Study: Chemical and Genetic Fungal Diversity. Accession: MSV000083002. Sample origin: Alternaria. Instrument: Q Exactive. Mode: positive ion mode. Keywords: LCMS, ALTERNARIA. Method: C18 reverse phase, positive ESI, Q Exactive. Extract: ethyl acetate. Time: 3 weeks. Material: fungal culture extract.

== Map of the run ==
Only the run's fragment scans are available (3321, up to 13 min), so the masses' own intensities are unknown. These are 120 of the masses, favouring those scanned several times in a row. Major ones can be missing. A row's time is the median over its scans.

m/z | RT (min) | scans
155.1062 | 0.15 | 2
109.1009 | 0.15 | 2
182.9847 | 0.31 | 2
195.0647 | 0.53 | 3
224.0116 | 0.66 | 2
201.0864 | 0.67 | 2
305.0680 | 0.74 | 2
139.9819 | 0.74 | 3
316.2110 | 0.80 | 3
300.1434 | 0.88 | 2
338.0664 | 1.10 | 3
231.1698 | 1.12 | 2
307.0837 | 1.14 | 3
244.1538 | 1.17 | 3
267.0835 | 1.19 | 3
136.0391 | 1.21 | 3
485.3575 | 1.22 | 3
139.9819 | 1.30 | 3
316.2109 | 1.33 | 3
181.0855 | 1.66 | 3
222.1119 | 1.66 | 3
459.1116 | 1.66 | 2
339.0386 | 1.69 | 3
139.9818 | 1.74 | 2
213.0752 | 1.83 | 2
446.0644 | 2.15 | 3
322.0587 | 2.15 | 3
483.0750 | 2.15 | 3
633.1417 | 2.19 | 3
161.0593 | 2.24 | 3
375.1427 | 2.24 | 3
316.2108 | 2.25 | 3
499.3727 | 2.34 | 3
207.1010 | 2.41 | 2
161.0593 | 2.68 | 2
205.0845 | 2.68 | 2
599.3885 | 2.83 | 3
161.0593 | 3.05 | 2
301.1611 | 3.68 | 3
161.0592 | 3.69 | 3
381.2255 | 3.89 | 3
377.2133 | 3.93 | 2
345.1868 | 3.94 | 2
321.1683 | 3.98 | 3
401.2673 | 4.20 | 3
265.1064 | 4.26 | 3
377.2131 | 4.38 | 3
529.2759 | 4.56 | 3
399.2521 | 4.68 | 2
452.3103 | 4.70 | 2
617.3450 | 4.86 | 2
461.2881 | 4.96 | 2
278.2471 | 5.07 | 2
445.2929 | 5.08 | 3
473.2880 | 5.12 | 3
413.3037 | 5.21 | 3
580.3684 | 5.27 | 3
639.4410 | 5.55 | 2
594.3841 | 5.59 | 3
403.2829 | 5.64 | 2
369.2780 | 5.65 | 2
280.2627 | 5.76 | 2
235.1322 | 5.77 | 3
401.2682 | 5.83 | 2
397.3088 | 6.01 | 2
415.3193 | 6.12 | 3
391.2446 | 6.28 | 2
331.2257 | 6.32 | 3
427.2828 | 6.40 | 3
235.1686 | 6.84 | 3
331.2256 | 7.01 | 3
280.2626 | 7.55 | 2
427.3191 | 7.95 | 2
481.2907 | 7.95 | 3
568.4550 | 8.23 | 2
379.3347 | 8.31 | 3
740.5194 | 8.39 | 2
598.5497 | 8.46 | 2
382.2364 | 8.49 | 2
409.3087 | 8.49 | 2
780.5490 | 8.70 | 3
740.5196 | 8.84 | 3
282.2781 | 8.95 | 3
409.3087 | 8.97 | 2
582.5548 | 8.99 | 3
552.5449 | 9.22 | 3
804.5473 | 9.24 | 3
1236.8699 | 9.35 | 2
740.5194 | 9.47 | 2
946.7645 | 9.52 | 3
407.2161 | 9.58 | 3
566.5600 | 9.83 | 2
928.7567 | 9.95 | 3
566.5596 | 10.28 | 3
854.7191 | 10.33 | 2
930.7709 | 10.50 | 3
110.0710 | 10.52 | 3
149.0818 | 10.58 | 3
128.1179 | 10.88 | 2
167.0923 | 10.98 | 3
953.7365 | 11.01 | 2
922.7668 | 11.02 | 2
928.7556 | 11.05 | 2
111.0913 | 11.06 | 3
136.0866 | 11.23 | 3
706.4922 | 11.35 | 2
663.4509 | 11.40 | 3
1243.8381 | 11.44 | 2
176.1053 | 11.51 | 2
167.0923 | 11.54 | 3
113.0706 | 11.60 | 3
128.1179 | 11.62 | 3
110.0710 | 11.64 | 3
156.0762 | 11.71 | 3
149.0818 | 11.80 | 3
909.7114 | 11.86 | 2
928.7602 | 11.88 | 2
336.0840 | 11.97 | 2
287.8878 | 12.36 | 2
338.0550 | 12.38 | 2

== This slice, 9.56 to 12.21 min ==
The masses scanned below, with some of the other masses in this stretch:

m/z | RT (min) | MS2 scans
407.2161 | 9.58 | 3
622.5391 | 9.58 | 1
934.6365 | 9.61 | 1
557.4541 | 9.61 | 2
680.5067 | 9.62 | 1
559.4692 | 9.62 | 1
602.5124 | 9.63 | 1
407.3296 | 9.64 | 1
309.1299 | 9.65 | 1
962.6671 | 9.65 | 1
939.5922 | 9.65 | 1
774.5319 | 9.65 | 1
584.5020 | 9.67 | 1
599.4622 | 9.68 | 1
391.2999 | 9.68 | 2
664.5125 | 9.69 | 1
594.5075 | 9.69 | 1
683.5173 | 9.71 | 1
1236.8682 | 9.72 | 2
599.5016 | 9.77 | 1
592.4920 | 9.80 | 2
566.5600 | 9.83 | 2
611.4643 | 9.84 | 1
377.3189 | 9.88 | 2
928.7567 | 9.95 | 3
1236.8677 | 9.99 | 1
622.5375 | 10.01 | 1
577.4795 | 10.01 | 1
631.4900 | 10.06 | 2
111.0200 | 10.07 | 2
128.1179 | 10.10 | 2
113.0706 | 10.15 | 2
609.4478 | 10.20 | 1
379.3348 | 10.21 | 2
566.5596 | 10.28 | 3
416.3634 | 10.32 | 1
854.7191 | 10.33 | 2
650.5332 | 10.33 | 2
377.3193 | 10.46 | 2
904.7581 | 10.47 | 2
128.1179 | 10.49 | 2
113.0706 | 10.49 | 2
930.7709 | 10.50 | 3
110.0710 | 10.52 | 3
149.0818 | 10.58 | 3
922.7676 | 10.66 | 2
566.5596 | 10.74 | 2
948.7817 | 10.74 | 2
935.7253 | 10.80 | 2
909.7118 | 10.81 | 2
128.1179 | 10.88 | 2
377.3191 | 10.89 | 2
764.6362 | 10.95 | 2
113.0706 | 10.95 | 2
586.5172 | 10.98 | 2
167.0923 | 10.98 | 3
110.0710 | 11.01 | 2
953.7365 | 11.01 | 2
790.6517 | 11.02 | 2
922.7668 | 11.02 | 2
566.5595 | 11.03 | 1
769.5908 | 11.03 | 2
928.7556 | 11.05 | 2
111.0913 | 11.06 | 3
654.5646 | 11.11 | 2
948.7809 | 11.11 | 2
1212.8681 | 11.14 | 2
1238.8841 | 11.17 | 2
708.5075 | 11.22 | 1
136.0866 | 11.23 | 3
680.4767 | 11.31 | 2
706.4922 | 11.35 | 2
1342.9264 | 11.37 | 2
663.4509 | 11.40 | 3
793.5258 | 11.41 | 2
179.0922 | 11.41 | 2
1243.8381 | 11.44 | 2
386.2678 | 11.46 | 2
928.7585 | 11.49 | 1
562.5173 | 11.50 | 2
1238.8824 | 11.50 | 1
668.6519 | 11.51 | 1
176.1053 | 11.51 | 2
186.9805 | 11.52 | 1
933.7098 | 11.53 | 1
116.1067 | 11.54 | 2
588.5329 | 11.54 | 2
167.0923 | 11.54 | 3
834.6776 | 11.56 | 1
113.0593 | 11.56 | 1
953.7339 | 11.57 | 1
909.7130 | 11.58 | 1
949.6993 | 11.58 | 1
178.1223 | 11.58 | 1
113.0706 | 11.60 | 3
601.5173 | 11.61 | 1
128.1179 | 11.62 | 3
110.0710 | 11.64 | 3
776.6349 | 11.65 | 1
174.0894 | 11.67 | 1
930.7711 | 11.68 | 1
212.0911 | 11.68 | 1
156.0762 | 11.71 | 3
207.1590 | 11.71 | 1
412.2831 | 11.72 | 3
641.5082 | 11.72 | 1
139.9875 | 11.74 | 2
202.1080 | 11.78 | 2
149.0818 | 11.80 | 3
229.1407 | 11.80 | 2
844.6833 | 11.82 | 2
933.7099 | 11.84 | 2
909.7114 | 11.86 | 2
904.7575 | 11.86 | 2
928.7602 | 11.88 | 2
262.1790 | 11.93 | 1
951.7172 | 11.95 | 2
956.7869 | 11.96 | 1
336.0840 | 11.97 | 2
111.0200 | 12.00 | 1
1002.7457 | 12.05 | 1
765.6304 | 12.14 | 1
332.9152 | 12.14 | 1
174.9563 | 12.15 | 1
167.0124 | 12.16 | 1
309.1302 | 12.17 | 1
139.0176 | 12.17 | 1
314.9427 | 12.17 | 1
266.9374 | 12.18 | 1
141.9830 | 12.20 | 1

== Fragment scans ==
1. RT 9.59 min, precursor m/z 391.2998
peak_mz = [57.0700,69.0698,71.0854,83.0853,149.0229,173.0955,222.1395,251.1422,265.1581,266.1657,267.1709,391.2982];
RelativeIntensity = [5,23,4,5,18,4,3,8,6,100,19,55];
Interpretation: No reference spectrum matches. No formula scored well. Small ions: 69.0698 C5H9+, 57.0700 C4H9+.

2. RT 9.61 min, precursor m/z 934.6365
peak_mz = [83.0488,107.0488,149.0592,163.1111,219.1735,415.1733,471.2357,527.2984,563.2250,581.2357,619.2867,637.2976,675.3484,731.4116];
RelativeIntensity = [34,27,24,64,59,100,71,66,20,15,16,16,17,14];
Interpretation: [M+NH4]+ of C56H84O10, probably CC(C)(C)c1cc(CCC(=O)OCC(CO)(COC(=O)CCc2cc(C(C)(C)C)c(O)c(C(C)(C)C)c2)COC(=O)CCc2cc(C(C)(C)C)c(O)c(C(C)(C)C)c2)cc(C(C)(C)C)c1O.
Possible structures for C56H84O10 [M+NH4]+ (probability):
  CC(C)(C)c1cc(CCC(=O)OCC(CO)(COC(=O)CCc2cc(C(C)(C)C)c(O)c(C(C)(C)C)c2)COC(=O)CCc2cc(C(C)(C)C)c(O)c(C(C)(C)C)c2)cc(C(C)(C)C)c1O (0.75)
  something else (0.25)
Assigned peaks:
  637.2976: C36H45O10+
  581.2357: C32H37O10+
  527.2984: C31H43O7+
  471.2357: C27H35O7+
  415.1733: C23H27O7+
  219.1735: C15H23O+ (piece *Cc1cc(C(C)(C)C)c(O)c(C(C)(C)C)c1)
  163.1111: C11H15O+
  149.0592: C9H9O2+
  107.0488: C7H7O+ hydroxybenzyl
  83.0488: C5H7O+

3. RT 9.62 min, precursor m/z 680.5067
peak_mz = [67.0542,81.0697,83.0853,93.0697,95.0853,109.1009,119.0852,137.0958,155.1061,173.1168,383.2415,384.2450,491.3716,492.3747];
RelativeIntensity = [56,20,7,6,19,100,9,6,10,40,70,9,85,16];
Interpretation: Tentative composition C39H70NO8+.
Assigned peaks:
  491.3716: C30H51O5+
  383.2415: C21H35O6+
  173.1168: C9H17O3+
  155.1061: C9H15O2+
  137.0958: C9H13O+
  119.0852: C9H11+
  109.1009: C8H13+
  95.0853: C7H11+
  93.0697: C7H9+
  83.0853: C6H11+
  81.0697: C6H9+
  67.0542: C5H7+

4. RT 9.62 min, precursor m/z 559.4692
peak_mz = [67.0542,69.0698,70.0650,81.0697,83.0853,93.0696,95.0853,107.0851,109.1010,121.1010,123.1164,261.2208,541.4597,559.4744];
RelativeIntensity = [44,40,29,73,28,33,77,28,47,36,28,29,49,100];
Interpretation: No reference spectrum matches. No formula scored well. Mass differences fit H2O to 541.4597. Small ions: 123.1164 C9H15+, 109.1010 C8H13+, 107.0851 C8H11+, 95.0853 C7H11+, 93.0696 C7H9+, 83.0853 C6H11+, 81.0697 C6H9+, 70.0650 C4H8N+, 69.0698 C5H9+, 67.0542 C5H7+.

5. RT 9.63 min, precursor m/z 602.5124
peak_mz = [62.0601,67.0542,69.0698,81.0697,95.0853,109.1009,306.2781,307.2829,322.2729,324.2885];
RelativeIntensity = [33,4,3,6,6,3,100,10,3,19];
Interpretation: Tentative composition C38H68NO4+.
Assigned peaks:
  324.2885: C20H38NO2+
  306.2781: C20H36NO+
  95.0853: C7H11+
  81.0697: C6H9+
  67.0542: C5H7+
  62.0601: C2H8NO+

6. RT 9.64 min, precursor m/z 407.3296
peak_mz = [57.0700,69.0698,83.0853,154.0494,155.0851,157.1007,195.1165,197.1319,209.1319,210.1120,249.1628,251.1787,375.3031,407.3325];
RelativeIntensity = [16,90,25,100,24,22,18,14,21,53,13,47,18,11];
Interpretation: Tentative composition C29H43O+.
Possible structures for C29H46O3 [M+H-2H2O]+ (probability):
  COC1C=C2C(=CCC3(C)C2CCC3C(C)C=CC(C)C(C)C)C2(C)CCC(O)CC12O (0.17)
  something else (0.83)
Assigned peaks:
  407.3325: precursor
  375.3031: C28H39+ (loss of CH4O)
  251.1787: C19H23+
  249.1628: C19H21+
  209.1319: C16H17+
  197.1319: C15H17+
  195.1165: C15H15+
  157.1007: C12H13+
  155.0851: C12H11+
  83.0853: C6H11+
  69.0698: C5H9+
  57.0700: C4H9+

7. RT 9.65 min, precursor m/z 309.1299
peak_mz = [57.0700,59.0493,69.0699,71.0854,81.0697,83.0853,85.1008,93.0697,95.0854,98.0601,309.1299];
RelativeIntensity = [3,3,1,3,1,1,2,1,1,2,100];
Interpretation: Ion C14H22NaO6+, likely [M+Na]+ of C14H22O6; structure open. This scan alone may not settle the call.
Assigned peaks:
  309.1299: precursor
  95.0854: C7H11+
  93.0697: C7H9+
  85.1008: C6H13+
  83.0853: C6H11+
  81.0697: C6H9+
  71.0854: C5H11+
  69.0699: C5H9+
  59.0493: C3H7O+
  57.0700: C4H9+

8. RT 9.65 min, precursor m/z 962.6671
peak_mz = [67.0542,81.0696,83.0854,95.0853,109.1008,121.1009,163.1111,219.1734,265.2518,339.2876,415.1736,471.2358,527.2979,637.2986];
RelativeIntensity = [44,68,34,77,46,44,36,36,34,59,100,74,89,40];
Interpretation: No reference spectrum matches. No formula scored well. Small ions: 163.1111 C11H15O+, 109.1008 C8H13+, 95.0853 C7H11+, 83.0854 C6H11+, 81.0696 C6H9+, 67.0542 C5H7+.

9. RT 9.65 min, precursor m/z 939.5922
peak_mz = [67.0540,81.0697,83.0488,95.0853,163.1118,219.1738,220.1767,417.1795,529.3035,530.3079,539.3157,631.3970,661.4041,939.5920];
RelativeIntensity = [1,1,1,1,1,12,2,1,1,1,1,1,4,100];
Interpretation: Appears at about the same time as scan 2, and together they fit one molecule, C56H84O10, as [M+NH4]+ there and [M+Na]+ here. [M+Na]+ of C56H84O10; best candidate, uncertain: CC(C)(C)c1cc(CCC(=O)OCC(CO)(COC(=O)CCc2cc(C(C)(C)C)c(O)c(C(C)(C)C)c2)COC(=O)CCc2cc(C(C)(C)C)c(O)c(C(C)(C)C)c2)cc(C(C)(C)C)c1O.
Possible structures for C56H84O10 [M+Na]+ (probability):
  CC(C)(C)c1cc(CCC(=O)OCC(CO)(COC(=O)CCc2cc(C(C)(C)C)c(O)c(C(C)(C)C)c2)COC(=O)CCc2cc(C(C)(C)C)c(O)c(C(C)(C)C)c2)cc(C(C)(C)C)c1O (0.56)
  something else (0.44)
Assigned peaks:
  939.5920: precursor
  661.4041: C39H58NaO7+
  219.1738: C15H23O+
  163.1118: C11H15O+
  95.0853: C7H11+
  83.0488: C5H7O+
  81.0697: C6H9+
  67.0540: C5H7+

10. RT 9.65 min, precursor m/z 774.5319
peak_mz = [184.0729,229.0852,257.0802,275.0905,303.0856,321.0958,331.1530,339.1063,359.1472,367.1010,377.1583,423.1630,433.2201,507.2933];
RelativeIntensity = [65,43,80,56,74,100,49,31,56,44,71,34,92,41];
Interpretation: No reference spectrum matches. No formula scored well.

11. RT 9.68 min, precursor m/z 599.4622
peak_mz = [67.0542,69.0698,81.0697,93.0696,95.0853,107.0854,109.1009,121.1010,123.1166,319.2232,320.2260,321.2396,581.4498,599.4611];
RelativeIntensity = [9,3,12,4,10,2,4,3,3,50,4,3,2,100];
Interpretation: Tentative composition C36H64NaO5+.
Assigned peaks:
  599.4611: precursor
  321.2396: C18H34NaO3+
  319.2232: C18H32NaO3+
  123.1166: C9H15+
  109.1009: C8H13+
  107.0854: C8H11+
  95.0853: C7H11+
  93.0696: C7H9+
  81.0697: C6H9+
  69.0698: C5H9+
  67.0542: C5H7+

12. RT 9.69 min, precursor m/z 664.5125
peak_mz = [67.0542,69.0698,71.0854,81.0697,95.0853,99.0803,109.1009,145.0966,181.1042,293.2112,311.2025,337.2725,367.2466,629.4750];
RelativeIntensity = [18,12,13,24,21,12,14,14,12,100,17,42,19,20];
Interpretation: Ion C39H70NO7+, likely [M+NH4]+ of C39H66O7; structure open. This scan alone may not settle the call.
Assigned peaks:
  629.4750: C39H65O6+ (loss of H2O + NH3)
  367.2466: C21H35O5+
  337.2725: C21H37O3+
  293.2112: C18H29O3+
  109.1009: C8H13+
  99.0803: C6H11O+
  95.0853: C7H11+
  81.0697: C6H9+
  71.0854: C5H11+
  69.0698: C5H9+
  67.0542: C5H7+

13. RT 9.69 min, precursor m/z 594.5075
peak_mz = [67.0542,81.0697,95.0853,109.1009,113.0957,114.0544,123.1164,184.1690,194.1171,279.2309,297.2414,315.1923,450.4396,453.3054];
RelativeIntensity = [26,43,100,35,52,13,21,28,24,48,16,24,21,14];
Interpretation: Tentative composition C36H68NO5+.
Assigned peaks:
  297.2414: C18H33O3+
  279.2309: C18H31O2+
  194.1171: C11H16NO2+
  184.1690: C11H22NO+
  123.1164: C9H15+
  113.0957: C7H13O+
  109.1009: C8H13+
  95.0853: C7H11+
  81.0697: C6H9+
  67.0542: C5H7+

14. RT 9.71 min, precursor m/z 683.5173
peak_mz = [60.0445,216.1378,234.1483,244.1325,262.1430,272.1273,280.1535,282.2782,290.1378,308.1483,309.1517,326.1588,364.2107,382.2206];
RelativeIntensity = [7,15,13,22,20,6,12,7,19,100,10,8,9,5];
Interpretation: Tentative composition C38H71N2O8+.
Assigned peaks:
  382.2206: C20H32NO6+
  364.2107: C20H30NO5+
  326.1588: C16H24NO6+
  308.1483: C16H22NO5+
  290.1378: C16H20NO4+
  282.2782: C18H36NO+
  280.1535: C15H22NO4+
  272.1273: C16H18NO3+
  262.1430: C15H20NO3+
  244.1325: C15H18NO2+
  234.1483: C14H20NO2+
  216.1378: C14H18NO+
  60.0445: C2H6NO+

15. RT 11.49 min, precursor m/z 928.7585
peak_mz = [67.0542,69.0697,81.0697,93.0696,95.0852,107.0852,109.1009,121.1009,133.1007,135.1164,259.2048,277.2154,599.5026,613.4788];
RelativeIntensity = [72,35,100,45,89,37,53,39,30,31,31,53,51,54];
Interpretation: Tentative composition C57H102NO8+.
Assigned peaks:
  613.4788: C39H65O5+
  599.5026: C39H67O4+
  277.2154: C18H29O2+
  259.2048: C18H27O+
  135.1164: C10H15+
  133.1007: C10H13+
  109.1009: C8H13+
  107.0852: C8H11+
  95.0852: C7H11+
  93.0696: C7H9+
  81.0697: C6H9+
  69.0697: C5H9+
  67.0542: C5H7+

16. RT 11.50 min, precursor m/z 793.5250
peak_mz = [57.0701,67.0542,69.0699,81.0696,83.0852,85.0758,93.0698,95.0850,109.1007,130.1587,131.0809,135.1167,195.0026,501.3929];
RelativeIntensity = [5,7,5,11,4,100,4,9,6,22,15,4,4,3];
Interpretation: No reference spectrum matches. No formula scored well. Small ions: 131.0809 C5H11N2O2+, 130.1587 C8H20N+, 109.1007 C8H13+, 95.0850 C7H11+, 85.0758 C4H9N2+, 81.0696 C6H9+, 69.0699 C5H9+, 67.0542 C5H7+.

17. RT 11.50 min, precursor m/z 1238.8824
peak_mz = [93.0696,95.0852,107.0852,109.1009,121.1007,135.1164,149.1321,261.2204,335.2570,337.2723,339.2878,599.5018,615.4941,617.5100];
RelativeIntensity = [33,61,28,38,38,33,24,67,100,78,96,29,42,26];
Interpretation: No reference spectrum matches. No formula scored well. Small ions: 149.1321 C11H17+, 135.1164 C10H15+, 109.1009 C8H13+, 107.0852 C8H11+, 95.0852 C7H11+, 93.0696 C7H9+.

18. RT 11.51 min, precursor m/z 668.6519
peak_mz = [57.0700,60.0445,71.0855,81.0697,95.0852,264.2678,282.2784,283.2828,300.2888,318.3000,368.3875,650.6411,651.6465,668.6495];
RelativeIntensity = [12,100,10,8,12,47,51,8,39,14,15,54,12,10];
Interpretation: Probably Cer 42:0;O3, C42H85NO4, as [M+H]+.
Assigned peaks:
  668.6495: precursor
  650.6411: C42H84NO3+ (loss of H2O)
  368.3875: C24H50NO+
  318.3000: C18H40NO3+
  300.2888: C18H38NO2+
  282.2784: C18H36NO+
  264.2678: C18H34N+
  95.0852: C7H11+
  81.0697: C6H9+
  71.0855: C5H11+
  60.0445: C2H6NO+
  57.0700: C4H9+

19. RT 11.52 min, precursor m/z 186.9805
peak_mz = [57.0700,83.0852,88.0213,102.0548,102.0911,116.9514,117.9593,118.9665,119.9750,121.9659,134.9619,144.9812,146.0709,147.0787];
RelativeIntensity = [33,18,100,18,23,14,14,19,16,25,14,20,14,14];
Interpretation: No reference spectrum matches. No formula scored well.

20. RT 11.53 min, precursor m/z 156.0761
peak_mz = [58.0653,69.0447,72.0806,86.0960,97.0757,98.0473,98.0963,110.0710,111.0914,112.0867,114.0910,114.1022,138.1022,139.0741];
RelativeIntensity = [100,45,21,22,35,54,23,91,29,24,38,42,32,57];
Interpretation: [M+H]+ of C6H9N3O2; best candidate, uncertain: histidine, NC(Cc1c[nH]cn1)C(=O)O.
Possible structures for C6H9N3O2 [M+H]+ (probability):
  histidine, NC(Cc1c[nH]cn1)C(=O)O (0.58)
  something else (0.42)
Assigned peaks:
  139.0741: C6H9N3O+•
  112.0867: C5H10N3+ (loss of CO2)
  110.0710: C5H8N3+ (loss of CH2O2)
  97.0757: C5H9N2+ (loss of CHNO2)
  72.0806: C4H10N+ (loss of C2N2O2)
  69.0447: C3H5N2+ (loss of C3H5NO2)
  58.0653: C3H8N+ (loss of C3H2N2O2)

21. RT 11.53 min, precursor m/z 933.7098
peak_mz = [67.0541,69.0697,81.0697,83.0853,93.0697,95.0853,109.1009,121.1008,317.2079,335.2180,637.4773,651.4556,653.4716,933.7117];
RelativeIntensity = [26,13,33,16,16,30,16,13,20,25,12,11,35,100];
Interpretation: Tentative composition C57H98NaO8+.
Assigned peaks:
  933.7117: precursor
  653.4716: C39H66NaO6+
  651.4556: C39H64NaO6+
  637.4773: C39H66NaO5+
  335.2180: C18H32NaO4+
  317.2079: C18H30NaO3+
  109.1009: C8H13+
  95.0853: C7H11+
  93.0697: C7H9+
  83.0853: C6H11+
  81.0697: C6H9+
  69.0697: C5H9+
  67.0541: C5H7+

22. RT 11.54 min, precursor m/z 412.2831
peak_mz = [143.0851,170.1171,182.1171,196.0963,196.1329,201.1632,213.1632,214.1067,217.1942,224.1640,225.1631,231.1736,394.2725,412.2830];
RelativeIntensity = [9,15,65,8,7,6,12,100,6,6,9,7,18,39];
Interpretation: Ion formula C26H38NO3+; adduct and structure open. Class: Prenol lipids.
Assigned peaks:
  412.2830: precursor
  394.2725: C26H36NO2+ (loss of H2O)
  231.1736: C16H23O+
  225.1631: C17H21+
  224.1640: C13H22NO2+
  217.1942: C16H25+
  213.1632: C16H21+
  201.1632: C15H21+
  196.1329: C11H18NO2+
  196.0963: C10H14NO3+
  182.1171: C10H16NO2+
  170.1171: C9H16NO2+
  143.0851: C11H11+

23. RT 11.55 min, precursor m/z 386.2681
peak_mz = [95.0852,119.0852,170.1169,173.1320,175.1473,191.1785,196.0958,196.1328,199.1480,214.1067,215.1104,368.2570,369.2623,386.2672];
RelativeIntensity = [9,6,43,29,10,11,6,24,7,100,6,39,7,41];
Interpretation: Ion C24H36NO3+, likely [M+H]+ of C24H35NO3; structure open.
Assigned peaks:
  386.2672: precursor
  368.2570: C24H34NO2+ (loss of H2O)
  199.1480: C15H19+
  196.1328: C11H18NO2+
  196.0958: C10H14NO3+
  191.1785: C14H23+
  175.1473: C13H19+
  173.1320: C13H17+
  170.1169: C9H16NO2+
  119.0852: C9H11+
  95.0852: C7H11+

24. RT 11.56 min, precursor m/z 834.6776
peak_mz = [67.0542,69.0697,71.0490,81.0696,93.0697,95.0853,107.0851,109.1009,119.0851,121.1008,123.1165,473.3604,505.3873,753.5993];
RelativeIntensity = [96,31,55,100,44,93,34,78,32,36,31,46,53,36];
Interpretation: Tentative composition C50H92NO8+.
Assigned peaks:
  753.5993: C48H81O6+
  505.3873: C31H53O5+
  473.3604: C30H49O4+
  123.1165: C9H15+
  119.0851: C9H11+
  109.1009: C8H13+
  107.0851: C8H11+
  95.0853: C7H11+
  93.0697: C7H9+
  81.0696: C6H9+
  71.0490: C4H7O+
  69.0697: C5H9+
  67.0542: C5H7+

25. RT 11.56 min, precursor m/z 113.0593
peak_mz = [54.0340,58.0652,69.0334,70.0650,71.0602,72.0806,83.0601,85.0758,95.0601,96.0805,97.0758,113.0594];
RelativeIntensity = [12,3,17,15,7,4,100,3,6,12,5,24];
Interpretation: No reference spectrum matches. No formula scored well. Small ions: 83.0601 C4H7N2+, 71.0602 C3H7N2+, 69.0334 C4H5O+, 54.0340 C3H4N+.

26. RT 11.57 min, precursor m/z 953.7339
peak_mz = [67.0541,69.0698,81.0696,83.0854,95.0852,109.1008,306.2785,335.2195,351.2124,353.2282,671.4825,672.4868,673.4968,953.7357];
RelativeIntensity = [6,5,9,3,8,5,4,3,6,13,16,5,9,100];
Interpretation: Tentative composition C57H102NaO9+.
Assigned peaks:
  953.7357: precursor
  671.4825: C39H68NaO7+
  353.2282: C18H34NaO5+
  351.2124: C18H32NaO5+
  335.2195: C18H32NaO4+
  109.1008: C8H13+
  95.0852: C7H11+
  83.0854: C6H11+
  81.0696: C6H9+
  69.0698: C5H9+
  67.0541: C5H7+

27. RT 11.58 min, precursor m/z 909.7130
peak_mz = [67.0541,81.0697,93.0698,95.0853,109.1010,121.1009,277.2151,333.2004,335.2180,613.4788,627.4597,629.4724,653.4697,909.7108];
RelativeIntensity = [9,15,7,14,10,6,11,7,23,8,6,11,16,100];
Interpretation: Tentative composition C55H98NaO8+.
Assigned peaks:
  909.7108: precursor
  629.4724: C37H66NaO6+
  335.2180: C18H32NaO4+
  277.2151: C18H29O2+
  109.1010: C8H13+
  95.0853: C7H11+
  93.0698: C7H9+
  81.0697: C6H9+
  67.0541: C5H7+

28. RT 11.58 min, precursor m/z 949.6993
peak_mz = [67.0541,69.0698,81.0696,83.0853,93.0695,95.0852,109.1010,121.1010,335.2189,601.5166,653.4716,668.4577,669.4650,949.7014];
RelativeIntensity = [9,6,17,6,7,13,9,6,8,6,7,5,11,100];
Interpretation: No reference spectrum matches. No formula scored well. Small ions: 109.1010 C8H13+, 95.0852 C7H11+, 93.0695 C7H9+, 83.0853 C6H11+, 81.0696 C6H9+, 69.0698 C5H9+, 67.0541 C5H7+.

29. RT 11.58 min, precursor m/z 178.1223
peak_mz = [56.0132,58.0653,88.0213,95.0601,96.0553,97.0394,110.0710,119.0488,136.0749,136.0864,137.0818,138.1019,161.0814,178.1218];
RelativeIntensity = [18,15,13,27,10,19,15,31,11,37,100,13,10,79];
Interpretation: Tentative composition C11H16NO+.

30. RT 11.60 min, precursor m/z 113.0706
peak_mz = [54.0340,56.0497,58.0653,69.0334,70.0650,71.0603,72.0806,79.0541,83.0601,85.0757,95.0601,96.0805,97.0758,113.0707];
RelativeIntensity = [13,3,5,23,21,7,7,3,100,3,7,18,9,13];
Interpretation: Ion C5H9N2O+, likely [M+H]+ of C5H8N2O; structure open.
Assigned peaks:
  113.0707: precursor
  95.0601: C5H7N2+ (loss of H2O)
  83.0601: C4H7N2+ (loss of CH2O)
  71.0603: C3H7N2+ (loss of C2H2O)
  70.0650: C4H8N+ (loss of HNCO)
  69.0334: C4H5O+ (loss of CH4N2)
  58.0653: C3H8N+ (loss of C2HNO)
  54.0340: C3H4N+ (loss of C2H5NO)

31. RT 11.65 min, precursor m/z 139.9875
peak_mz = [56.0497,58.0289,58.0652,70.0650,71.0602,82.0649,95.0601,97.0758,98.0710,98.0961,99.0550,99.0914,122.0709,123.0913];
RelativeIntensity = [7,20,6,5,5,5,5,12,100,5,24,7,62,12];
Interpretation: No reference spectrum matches. No formula scored well.

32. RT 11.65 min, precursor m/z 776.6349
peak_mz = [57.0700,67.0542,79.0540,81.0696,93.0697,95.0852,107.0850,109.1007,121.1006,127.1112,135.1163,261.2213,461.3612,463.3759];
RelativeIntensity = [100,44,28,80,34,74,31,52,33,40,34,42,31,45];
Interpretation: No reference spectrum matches. No formula scored well. Small ions: 135.1163 C10H15+, 127.1112 C8H15O+, 109.1007 C8H13+, 107.0850 C8H11+, 95.0852 C7H11+, 93.0697 C7H9+, 81.0696 C6H9+, 79.0540 C6H7+, 67.0542 C5H7+, 57.0700 C4H9+.

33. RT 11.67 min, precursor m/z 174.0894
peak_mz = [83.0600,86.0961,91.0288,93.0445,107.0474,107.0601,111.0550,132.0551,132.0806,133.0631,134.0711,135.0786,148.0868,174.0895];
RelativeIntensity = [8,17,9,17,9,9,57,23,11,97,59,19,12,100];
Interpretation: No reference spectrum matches. No formula scored well. Small ions: 134.0711 C7H8N3+, 132.0806 C9H10N+, 132.0551 C7H6N3+, 107.0601 C6H7N2+, 86.0961 C5H12N+.

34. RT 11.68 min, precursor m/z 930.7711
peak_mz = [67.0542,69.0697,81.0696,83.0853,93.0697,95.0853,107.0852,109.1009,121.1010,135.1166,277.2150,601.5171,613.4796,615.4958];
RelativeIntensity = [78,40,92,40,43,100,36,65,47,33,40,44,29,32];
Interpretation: Ion C57H104NO8+, likely [M+NH4]+ of C57H100O8; structure open.
Assigned peaks:
  615.4958: C39H67O5+
  613.4796: C39H65O5+
  601.5171: C39H69O4+
  277.2150: C18H29O2+
  135.1166: C10H15+
  109.1009: C8H13+
  107.0852: C8H11+
  95.0853: C7H11+
  93.0697: C7H9+
  83.0853: C6H11+
  81.0696: C6H9+
  69.0697: C5H9+
  67.0542: C5H7+

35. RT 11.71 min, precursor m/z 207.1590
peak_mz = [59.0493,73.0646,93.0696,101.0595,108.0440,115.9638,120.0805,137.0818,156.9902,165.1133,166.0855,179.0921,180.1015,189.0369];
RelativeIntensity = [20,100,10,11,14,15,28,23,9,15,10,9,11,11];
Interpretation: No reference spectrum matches. Ranked ion formulas (unconfirmed): C10H23O4+, score 0.08. Mass differences fit C3H6 to 165.1133. Small ions: 165.1133 C8H13N4+, 137.0818 C6H9N4+, 120.0805 C8H10N+, 73.0646 C4H9O+, 59.0493 C3H7O+.

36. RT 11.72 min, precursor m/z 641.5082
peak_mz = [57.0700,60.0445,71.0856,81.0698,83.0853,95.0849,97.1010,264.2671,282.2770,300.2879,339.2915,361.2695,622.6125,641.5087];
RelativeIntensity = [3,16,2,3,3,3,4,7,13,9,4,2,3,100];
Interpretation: Tentative composition C39H70NaO5+. Another ion of the same compound would help confirm this.

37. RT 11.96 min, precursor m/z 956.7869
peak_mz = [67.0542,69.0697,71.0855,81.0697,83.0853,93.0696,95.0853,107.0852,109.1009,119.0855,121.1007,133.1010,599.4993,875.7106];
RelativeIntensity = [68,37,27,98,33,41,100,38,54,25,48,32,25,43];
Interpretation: Ion formula C57H107NNaO8+; adduct and structure open. Another ion of the same compound would help confirm this.
Assigned peaks:
  599.4993: C37H68NaO4+
  133.1010: C10H13+
  119.0855: C9H11+
  109.1009: C8H13+
  107.0852: C8H11+
  95.0853: C7H11+
  93.0696: C7H9+
  83.0853: C6H11+
  81.0697: C6H9+
  71.0855: C5H11+
  69.0697: C5H9+
  67.0542: C5H7+

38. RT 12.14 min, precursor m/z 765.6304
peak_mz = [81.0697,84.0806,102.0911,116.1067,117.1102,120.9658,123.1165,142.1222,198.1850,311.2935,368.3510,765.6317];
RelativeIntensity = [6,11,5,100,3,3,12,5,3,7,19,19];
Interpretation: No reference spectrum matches. No formula scored well. Small ions: 123.1165 C9H15+, 116.1067 C6H14NO+, 84.0806 C5H10N+, 81.0697 C6H9+.

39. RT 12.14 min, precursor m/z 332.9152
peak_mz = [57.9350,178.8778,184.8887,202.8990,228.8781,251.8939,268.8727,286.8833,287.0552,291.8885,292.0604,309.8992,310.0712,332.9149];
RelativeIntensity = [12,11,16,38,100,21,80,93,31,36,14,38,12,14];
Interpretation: Reads as inorganic or metal-containing ion.

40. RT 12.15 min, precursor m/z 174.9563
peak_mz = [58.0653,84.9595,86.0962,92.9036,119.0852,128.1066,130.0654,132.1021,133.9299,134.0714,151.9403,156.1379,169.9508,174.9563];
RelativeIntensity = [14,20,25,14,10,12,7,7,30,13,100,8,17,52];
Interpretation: Reads as inorganic or metal-containing ion. This scan alone may not settle the call.

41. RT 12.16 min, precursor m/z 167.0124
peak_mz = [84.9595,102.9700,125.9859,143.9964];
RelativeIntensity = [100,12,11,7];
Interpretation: Reads as inorganic or metal-containing ion.

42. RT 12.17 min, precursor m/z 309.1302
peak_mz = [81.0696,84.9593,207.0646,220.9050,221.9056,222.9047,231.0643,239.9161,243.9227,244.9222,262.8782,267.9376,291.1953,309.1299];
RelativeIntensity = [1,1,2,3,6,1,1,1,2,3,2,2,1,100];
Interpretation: Tentative composition C14H22NaO6+. This scan alone may not settle the call.

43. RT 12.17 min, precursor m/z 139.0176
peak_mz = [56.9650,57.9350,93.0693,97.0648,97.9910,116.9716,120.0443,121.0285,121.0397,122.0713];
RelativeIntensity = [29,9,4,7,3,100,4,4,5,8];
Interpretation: Reads as inorganic or metal-containing ion.

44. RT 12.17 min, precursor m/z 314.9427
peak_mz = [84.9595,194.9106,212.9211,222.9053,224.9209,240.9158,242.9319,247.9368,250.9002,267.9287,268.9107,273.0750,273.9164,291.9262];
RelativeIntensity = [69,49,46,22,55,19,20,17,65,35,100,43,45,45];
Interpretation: Reads as inorganic or metal-containing ion.

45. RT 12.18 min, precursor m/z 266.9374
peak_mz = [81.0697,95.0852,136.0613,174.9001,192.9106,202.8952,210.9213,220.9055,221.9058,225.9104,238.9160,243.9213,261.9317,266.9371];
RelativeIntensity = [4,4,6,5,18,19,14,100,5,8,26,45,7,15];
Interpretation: Reads as inorganic or metal-containing ion.

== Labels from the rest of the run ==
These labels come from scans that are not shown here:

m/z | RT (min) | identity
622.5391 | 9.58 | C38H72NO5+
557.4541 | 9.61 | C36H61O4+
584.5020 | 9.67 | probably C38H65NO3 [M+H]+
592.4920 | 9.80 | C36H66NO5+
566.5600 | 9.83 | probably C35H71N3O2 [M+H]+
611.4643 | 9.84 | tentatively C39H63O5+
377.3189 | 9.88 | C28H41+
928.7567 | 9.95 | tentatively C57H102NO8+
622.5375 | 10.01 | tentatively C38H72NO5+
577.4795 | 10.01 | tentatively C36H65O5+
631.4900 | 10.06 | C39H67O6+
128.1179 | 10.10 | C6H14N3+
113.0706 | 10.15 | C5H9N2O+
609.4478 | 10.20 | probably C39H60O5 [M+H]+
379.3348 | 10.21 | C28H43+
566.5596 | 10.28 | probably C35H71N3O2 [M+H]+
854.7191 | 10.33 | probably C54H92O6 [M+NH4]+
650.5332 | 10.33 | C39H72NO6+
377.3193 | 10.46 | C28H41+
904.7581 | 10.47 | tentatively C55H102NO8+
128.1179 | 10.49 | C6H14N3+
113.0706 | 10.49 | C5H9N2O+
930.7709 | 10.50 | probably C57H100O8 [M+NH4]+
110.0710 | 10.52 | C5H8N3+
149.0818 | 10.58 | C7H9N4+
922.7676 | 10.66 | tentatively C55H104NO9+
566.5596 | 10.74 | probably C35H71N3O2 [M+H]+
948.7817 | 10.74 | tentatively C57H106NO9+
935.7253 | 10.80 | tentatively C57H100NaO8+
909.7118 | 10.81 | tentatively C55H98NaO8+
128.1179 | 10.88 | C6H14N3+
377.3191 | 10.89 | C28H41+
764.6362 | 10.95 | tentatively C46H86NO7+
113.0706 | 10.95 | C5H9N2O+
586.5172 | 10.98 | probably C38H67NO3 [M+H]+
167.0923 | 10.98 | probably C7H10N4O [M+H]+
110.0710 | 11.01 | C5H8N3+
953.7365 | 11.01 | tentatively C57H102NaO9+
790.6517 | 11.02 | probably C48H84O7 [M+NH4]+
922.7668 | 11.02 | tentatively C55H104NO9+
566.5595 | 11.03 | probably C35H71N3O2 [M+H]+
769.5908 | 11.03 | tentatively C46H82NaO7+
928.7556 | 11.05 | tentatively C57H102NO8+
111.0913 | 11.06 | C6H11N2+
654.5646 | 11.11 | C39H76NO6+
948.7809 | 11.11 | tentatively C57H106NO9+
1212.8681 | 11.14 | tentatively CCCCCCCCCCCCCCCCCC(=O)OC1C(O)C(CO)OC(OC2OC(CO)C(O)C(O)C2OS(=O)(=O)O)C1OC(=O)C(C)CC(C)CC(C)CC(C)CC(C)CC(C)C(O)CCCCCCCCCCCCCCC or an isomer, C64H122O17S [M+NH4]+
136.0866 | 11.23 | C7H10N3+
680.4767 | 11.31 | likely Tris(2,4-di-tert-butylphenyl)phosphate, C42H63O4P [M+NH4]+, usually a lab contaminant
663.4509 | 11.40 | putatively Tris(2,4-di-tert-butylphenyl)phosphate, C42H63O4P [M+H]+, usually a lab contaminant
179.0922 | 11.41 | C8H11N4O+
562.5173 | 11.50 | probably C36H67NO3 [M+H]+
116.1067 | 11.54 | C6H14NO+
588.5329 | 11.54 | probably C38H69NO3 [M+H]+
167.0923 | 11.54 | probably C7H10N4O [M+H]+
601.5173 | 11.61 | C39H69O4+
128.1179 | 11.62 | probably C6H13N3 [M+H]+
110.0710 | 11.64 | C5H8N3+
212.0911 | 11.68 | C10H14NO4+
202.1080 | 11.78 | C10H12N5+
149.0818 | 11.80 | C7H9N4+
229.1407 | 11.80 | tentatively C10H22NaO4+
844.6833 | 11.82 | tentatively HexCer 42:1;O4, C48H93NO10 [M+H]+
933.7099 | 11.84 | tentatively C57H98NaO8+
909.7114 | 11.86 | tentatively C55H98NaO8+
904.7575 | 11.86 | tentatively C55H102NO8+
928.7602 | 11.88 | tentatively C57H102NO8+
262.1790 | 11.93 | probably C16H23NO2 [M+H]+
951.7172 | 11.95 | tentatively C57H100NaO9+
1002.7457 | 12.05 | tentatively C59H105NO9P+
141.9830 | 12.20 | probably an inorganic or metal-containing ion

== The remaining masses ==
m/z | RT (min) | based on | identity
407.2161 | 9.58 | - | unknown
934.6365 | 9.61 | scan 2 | likely CC(C)(C)c1cc(CCC(=O)OCC(CO)(COC(=O)CCc2cc(C(C)(C)C)c(O)c(C(C)(C)C)c2)COC(=O)CCc2cc(C(C)(C)C)c(O)c(C(C)(C)C)c2)cc(C(C)(C)C)c1O, C56H84O10 [M+NH4]+, usually a lab contaminant
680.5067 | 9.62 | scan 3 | tentatively C39H70NO8+
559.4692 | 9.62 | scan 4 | unknown
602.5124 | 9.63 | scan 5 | tentatively C38H68NO4+
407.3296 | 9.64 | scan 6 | tentatively C29H43O+
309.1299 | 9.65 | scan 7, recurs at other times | probably C14H22O6 [M+Na]+ (perhaps background, or a peak's tail)
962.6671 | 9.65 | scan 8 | unknown
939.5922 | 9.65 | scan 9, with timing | probably [M+Na]+ of the molecule that gives 934.6365 (C56H84O10), usually a lab contaminant
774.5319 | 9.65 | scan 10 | unknown
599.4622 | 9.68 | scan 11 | tentatively C36H64NaO5+
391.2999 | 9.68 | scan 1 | unknown
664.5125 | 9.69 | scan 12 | probably C39H66O7 [M+NH4]+
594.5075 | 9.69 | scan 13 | tentatively C36H68NO5+
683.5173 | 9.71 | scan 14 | tentatively C38H71N2O8+
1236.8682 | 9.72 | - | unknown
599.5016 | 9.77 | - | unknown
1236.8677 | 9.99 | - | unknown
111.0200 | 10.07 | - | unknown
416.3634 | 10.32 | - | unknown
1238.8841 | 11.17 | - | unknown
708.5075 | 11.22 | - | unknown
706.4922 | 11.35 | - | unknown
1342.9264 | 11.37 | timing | probably [2M+NH4]+ of the molecule that gives 663.4509 (putatively Tris(2,4-di-tert-butylphenyl)phosphate), usually a lab contaminant
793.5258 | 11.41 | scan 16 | unknown
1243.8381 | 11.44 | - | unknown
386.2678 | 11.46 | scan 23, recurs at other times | probably C24H35NO3 [M+H]+ (perhaps background, or a peak's tail)
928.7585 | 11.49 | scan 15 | tentatively C57H102NO8+
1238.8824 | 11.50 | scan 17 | unknown
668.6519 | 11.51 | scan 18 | likely Cer 42:0;O3, C42H85NO4 [M+H]+
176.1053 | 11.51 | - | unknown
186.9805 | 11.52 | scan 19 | unknown
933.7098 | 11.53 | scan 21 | tentatively C57H98NaO8+
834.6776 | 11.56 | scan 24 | tentatively C50H92NO8+
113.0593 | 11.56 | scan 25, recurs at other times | unknown (perhaps background, or a peak's tail)
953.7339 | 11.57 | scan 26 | tentatively C57H102NaO9+
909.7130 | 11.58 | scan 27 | tentatively C55H98NaO8+
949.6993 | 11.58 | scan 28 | unknown
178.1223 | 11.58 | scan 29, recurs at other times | tentatively C11H16NO+ (perhaps background, or a peak's tail)
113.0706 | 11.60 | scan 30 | probably C5H8N2O [M+H]+
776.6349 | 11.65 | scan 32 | unknown
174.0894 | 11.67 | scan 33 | unknown
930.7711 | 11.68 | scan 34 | probably C57H100O8 [M+NH4]+
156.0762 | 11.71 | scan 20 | tentatively histidine, C6H9N3O2 [M+H]+
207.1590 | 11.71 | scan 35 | unknown
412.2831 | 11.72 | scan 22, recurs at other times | C26H38NO3+ (perhaps background, or a peak's tail)
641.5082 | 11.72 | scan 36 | tentatively C39H70NaO5+
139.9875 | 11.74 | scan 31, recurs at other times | unknown (perhaps background, or a peak's tail)
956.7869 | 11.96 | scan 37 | probably C57H107NNaO8+
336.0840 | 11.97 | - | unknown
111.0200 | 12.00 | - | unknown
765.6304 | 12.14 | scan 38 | unknown
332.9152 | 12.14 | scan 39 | probably an inorganic or metal-containing ion
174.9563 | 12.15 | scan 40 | probably an inorganic or metal-containing ion
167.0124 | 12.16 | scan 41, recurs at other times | probably an inorganic or metal-containing ion (perhaps background, or a peak's tail)
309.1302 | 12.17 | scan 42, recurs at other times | tentatively C14H22NaO6+ (perhaps background, or a peak's tail)
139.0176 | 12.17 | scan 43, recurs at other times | probably an inorganic or metal-containing ion (perhaps background, or a peak's tail)
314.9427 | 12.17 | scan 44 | probably an inorganic or metal-containing ion
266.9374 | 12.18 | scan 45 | probably an inorganic or metal-containing ion

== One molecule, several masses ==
- At 9.61 min, 2 masses probably come from one molecule, likely CC(C)(C)c1cc(CCC(=O)OCC(CO)(COC(=O)CCc2cc(C(C)(C)C)c(O)c(C(C)(C)C)c2)COC(=O)CCc2cc(C(C)(C)C)c(O)c(C(C)(C)C)c2)cc(C(C)(C)C)c1O (C56H84O10), usually a lab contaminant: 934.6365 [M+NH4]+ and 939.5922 [M+Na]+.
- At 11.40 min, 2 masses probably come from one molecule, putatively Tris(2,4-di-tert-butylphenyl)phosphate (C42H63O4P), usually a lab contaminant: 663.4509 [M+H]+ and 1342.9264 [2M+NH4]+.